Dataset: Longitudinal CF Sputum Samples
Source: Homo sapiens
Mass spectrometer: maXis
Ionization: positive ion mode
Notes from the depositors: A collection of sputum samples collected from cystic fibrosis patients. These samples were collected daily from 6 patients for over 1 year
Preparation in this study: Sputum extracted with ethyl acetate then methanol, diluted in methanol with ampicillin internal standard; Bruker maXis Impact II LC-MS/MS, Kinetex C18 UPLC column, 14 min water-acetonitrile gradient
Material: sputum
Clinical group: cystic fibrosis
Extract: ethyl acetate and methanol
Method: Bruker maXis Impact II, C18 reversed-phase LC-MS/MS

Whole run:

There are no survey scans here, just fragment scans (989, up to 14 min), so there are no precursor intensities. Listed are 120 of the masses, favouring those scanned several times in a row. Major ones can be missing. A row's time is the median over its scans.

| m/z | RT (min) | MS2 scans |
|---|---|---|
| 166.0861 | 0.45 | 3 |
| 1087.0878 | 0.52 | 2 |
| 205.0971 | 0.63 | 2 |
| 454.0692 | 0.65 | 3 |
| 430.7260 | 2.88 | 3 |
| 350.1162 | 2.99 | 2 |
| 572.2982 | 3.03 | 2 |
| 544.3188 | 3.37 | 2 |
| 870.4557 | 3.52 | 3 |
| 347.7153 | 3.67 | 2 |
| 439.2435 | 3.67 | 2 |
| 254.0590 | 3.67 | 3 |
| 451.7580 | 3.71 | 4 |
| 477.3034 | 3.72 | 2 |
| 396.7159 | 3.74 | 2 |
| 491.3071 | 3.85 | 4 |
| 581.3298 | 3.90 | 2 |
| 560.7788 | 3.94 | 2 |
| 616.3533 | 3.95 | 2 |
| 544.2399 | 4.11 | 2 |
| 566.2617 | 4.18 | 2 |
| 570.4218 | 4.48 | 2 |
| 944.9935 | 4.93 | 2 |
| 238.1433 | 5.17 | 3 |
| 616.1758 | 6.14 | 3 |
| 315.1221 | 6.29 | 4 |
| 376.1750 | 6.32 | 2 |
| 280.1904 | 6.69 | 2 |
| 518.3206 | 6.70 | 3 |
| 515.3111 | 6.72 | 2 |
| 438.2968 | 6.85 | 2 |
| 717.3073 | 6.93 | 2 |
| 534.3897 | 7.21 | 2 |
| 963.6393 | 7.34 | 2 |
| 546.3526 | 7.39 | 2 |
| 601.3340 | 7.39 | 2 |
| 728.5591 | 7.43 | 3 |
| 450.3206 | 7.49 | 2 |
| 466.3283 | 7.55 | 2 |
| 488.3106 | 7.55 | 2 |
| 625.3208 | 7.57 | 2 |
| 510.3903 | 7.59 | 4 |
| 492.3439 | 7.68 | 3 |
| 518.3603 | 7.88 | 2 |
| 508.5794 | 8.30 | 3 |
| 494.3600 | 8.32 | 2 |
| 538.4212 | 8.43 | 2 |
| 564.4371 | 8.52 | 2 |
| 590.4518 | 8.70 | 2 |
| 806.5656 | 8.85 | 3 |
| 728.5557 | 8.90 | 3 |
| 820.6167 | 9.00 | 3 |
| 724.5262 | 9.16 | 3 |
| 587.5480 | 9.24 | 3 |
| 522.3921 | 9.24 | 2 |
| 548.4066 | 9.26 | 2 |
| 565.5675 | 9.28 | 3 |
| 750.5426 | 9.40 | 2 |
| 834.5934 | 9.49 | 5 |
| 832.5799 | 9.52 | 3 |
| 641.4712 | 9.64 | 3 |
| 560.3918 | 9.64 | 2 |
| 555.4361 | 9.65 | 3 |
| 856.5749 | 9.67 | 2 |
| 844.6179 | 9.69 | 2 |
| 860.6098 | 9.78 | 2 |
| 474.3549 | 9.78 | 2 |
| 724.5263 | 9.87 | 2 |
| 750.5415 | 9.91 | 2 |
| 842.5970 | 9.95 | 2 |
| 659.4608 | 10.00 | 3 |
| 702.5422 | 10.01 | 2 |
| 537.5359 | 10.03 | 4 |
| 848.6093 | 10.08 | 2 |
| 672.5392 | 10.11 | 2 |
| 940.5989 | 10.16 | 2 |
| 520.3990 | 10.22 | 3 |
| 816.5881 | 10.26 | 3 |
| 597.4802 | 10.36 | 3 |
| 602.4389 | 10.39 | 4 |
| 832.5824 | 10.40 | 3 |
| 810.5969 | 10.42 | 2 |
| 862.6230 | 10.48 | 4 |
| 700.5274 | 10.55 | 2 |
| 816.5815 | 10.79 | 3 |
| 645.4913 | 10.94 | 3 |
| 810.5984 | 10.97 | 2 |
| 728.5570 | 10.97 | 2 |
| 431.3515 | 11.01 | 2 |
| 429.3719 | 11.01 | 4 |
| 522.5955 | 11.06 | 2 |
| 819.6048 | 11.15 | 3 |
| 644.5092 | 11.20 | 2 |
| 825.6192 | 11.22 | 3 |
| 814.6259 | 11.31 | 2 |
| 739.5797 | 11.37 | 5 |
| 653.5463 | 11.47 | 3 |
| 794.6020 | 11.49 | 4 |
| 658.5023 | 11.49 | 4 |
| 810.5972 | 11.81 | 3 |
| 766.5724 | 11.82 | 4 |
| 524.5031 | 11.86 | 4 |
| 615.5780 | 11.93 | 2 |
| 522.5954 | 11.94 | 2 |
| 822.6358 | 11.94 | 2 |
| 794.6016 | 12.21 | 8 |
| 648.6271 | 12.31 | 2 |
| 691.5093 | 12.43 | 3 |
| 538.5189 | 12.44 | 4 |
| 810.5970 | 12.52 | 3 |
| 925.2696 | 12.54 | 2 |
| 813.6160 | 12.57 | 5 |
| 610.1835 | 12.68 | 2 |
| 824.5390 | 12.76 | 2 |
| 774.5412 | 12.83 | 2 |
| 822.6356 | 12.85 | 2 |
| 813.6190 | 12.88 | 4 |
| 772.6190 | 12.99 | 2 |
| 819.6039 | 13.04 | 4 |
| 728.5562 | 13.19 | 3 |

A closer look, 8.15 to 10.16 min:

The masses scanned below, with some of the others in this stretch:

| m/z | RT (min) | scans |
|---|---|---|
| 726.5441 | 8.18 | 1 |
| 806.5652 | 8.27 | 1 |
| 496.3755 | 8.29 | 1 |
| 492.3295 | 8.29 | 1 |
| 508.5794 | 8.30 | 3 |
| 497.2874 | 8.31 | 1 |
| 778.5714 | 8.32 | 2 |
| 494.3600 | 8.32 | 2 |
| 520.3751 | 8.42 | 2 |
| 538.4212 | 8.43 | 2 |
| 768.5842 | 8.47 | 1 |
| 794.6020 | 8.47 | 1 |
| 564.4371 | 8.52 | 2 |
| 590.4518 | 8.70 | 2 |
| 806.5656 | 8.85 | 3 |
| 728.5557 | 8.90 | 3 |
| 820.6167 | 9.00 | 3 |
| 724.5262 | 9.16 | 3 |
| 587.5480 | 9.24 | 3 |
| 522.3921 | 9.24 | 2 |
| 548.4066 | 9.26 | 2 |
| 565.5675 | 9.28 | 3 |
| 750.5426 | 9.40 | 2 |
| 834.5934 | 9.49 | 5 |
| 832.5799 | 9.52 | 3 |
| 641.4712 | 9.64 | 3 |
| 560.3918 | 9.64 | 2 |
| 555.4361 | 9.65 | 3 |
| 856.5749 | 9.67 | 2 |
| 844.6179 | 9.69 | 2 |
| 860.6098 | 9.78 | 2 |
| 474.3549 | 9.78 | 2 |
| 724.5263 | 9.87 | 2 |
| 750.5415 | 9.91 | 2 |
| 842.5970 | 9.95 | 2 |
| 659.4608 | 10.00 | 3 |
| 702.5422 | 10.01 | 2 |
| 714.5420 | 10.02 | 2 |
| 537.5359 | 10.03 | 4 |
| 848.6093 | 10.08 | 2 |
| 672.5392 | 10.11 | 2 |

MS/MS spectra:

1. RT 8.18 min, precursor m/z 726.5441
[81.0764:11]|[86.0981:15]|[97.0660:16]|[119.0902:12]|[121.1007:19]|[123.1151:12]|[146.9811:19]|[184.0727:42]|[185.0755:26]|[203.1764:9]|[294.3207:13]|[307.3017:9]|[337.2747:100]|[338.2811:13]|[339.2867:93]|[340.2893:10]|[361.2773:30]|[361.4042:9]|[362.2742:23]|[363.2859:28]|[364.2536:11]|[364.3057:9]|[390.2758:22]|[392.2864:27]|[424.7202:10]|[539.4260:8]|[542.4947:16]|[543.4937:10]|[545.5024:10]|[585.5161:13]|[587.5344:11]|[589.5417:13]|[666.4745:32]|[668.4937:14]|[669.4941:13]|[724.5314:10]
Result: The ion is C41H77NO7P+. A better scan would help confirm this.

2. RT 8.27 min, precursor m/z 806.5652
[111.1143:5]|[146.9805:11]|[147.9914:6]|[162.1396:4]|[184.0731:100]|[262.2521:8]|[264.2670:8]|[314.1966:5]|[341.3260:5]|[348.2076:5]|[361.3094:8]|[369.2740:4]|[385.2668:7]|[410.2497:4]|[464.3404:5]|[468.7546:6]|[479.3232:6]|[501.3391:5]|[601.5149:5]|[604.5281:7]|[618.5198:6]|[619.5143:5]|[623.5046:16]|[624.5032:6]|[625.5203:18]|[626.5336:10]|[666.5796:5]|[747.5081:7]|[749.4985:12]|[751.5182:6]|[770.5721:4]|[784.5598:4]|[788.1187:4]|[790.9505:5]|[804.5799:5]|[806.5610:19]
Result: Ion C46H81NO8P+, likely [M+H]+ of C46H80NO8P; structure open. Confidence 0.74.

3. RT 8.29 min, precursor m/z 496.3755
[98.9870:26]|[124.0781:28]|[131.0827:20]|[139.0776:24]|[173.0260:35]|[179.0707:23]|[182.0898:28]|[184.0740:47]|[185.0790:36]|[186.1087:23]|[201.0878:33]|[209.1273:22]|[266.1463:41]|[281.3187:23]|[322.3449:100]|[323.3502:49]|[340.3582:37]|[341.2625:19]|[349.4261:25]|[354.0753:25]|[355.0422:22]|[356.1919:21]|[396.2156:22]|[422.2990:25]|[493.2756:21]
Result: Ion formula probably C25H55NO6P+.

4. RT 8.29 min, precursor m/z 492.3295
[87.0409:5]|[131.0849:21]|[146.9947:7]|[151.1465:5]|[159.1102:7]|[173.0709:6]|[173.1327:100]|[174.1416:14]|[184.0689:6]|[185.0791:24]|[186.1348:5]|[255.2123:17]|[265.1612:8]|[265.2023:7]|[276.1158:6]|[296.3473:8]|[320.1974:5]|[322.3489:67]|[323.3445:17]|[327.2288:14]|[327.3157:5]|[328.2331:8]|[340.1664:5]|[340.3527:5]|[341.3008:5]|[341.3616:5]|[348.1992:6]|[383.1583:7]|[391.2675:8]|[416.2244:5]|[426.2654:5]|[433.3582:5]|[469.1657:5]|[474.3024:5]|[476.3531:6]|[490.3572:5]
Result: Ion formula probably C28H46NO6+. A better scan would help confirm this.

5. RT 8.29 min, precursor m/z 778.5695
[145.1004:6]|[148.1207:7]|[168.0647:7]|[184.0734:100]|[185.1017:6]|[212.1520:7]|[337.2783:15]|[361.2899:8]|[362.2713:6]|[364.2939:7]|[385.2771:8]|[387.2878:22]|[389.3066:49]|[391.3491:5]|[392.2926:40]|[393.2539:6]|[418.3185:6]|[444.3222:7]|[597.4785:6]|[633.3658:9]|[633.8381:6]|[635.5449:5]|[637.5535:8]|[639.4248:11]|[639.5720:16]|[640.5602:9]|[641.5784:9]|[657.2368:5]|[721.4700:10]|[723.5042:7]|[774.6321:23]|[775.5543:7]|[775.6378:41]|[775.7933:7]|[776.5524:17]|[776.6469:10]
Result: Ion formula probably C45H81NO7P+. Confidence 0.87. Class: Glycerophospholipids. A better scan would help confirm this.

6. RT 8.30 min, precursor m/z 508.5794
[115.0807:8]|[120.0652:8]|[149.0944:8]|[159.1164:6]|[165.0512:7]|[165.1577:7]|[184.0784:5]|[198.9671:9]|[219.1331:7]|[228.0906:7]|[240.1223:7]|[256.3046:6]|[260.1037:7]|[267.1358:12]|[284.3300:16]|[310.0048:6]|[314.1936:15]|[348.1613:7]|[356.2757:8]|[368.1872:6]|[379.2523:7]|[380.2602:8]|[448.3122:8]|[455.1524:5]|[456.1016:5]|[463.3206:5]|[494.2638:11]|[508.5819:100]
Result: Ion formula probably C35H74N+.

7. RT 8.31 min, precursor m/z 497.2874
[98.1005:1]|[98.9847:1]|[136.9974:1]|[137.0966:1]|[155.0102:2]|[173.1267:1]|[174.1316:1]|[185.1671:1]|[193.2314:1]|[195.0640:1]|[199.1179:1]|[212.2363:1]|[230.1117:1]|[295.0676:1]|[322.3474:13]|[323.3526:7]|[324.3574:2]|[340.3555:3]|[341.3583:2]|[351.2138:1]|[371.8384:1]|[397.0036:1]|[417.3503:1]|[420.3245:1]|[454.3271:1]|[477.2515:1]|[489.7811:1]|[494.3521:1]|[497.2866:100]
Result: Ion formula probably C28H42NaO6+. This ion alone may not settle the call.

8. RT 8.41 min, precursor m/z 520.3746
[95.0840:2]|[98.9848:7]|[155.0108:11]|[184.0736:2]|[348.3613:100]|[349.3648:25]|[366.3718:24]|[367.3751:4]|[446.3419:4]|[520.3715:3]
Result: Assigned product ions: 366.3718 C24H48NO+, 348.3613 C24H46N+, 155.0108 C3H8O5P+, 98.9848 H4O4P+. Likely the lipid LPE O-22:2 (C27H54NO6P, [M+H]+). Confidence 0.89.

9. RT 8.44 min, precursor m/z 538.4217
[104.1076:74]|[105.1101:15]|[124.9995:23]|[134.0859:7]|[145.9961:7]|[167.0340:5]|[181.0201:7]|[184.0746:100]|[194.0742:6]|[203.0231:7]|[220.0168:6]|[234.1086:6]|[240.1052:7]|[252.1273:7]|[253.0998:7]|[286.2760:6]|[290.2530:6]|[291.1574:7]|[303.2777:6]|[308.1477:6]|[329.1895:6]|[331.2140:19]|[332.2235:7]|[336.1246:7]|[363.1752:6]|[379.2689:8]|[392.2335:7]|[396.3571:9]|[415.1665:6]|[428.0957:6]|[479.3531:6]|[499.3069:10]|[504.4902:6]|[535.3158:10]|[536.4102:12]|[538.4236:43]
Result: Fragments: 124.9995 C2H6O4P+, 104.1076 C5H14NO+. Ion C28H61NO6P+, likely [M+H]+ of C28H60NO6P; structure open.

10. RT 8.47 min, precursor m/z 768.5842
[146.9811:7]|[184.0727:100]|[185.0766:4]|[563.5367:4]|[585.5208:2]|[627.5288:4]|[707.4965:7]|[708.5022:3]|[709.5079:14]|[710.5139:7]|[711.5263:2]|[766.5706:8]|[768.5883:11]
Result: Ion formula probably C44H83NO7P+. A better scan would help confirm this. Confidence 0.67.

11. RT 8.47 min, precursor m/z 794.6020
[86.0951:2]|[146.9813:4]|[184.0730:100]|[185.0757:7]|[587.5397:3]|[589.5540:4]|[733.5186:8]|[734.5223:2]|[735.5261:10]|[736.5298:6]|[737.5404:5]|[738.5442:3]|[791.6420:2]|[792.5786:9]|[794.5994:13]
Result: Assigned product ions: 736.5298 C42H75NO7P+, 589.5540 C39H73O3+. Ion formula probably C46H85NO7P+. Confidence 0.63. Class: Glycerophospholipids.

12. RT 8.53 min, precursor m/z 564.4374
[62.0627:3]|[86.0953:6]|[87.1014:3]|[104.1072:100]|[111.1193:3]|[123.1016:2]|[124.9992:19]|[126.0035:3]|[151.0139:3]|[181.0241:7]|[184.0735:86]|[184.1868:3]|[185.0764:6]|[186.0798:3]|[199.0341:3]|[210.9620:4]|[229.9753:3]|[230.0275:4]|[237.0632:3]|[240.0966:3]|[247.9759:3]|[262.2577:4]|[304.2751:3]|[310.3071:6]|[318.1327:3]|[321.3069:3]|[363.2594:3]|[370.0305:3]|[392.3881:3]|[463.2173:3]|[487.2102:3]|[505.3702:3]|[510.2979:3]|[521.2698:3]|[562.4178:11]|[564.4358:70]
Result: Tentatively the lipid LPC O-22:1 (C30H62NO6P, [M+H]+). A better scan would help confirm this. Confidence 0.69.

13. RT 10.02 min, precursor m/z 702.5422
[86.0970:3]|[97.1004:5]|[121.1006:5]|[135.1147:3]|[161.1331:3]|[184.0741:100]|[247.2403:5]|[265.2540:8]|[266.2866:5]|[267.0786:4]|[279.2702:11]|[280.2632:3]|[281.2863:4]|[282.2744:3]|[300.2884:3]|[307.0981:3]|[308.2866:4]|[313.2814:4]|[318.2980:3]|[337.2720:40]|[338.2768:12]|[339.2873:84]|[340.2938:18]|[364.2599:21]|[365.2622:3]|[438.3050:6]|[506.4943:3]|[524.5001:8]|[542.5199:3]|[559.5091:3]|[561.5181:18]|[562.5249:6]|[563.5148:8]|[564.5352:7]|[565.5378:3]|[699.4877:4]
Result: The ion is C39H77NO7P+. Confidence 0.97. Class: Glycerophospholipids. A better scan would help confirm this.

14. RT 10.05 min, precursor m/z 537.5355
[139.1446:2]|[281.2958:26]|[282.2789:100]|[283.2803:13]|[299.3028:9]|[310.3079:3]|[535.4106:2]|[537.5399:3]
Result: Tentatively N-[2-(hexadecanoylamino)ethyl]hexadecanamide, CCCCCCCCCCCCCCCC(=O)NCCNC(=O)CCCCCCCCCCCCCCC or a related isomer (C34H68N2O2, [M+H]+). Confidence 0.53. Class: Fatty Acyls. A better scan would help confirm this.

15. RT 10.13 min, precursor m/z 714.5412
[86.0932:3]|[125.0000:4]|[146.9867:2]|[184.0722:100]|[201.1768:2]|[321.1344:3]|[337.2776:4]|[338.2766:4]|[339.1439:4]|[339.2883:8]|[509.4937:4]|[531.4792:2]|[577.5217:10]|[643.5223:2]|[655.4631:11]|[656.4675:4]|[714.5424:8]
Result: Ion formula probably C40H77NO7P+. A better scan would help confirm this. Confidence 0.72.

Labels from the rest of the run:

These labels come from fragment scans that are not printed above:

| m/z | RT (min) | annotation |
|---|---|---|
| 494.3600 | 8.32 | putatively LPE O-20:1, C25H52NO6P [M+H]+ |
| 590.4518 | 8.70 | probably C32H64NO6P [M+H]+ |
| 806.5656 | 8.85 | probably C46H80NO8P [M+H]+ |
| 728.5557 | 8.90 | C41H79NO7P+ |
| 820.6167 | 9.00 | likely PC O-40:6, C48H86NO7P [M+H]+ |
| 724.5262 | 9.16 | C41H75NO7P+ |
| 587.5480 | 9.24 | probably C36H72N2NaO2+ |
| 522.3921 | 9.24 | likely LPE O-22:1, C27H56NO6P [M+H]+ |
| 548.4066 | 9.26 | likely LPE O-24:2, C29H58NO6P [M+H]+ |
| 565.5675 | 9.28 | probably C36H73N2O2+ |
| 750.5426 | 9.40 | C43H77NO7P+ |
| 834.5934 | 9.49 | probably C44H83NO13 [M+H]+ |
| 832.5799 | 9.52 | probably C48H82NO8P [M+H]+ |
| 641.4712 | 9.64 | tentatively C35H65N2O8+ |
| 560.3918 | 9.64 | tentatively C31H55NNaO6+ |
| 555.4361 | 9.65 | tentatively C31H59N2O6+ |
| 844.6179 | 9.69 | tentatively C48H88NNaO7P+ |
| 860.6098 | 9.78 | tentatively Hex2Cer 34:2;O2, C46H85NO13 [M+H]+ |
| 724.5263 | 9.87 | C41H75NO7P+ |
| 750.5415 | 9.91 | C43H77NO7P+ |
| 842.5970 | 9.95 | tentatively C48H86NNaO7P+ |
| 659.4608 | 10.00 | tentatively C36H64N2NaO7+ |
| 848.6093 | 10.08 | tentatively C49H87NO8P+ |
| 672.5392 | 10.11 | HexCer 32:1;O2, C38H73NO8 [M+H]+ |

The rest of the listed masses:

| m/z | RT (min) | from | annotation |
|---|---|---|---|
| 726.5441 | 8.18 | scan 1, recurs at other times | probably C41H77NO7P+ (perhaps background, or a peak's tail) |
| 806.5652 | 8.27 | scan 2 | probably C46H80NO8P [M+H]+ |
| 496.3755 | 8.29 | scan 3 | tentatively C25H55NO6P+ |
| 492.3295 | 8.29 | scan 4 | tentatively C28H46NO6+ |
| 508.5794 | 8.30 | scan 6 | tentatively C35H74N+ |
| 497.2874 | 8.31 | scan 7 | tentatively C28H42NaO6+ |
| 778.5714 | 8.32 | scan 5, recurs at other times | tentatively C45H81NO7P+ (perhaps background, or a peak's tail) |
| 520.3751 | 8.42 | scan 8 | likely LPE O-22:2, C27H54NO6P [M+H]+ |
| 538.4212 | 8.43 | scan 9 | probably C28H60NO6P [M+H]+ |
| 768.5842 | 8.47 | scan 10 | tentatively C44H83NO7P+ |
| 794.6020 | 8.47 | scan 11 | tentatively C46H85NO7P+ |
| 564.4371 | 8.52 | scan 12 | tentatively LPC O-22:1, C30H62NO6P [M+H]+ |
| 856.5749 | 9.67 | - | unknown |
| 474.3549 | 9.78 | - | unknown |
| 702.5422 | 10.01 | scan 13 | probably C39H77NO7P+ |
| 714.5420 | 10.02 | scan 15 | tentatively C40H77NO7P+ |
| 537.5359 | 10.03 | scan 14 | tentatively N-[2-(hexadecanoylamino)ethyl]hexadecanamide or an isomer, C34H68N2O2 [M+H]+, usually a lab contaminant |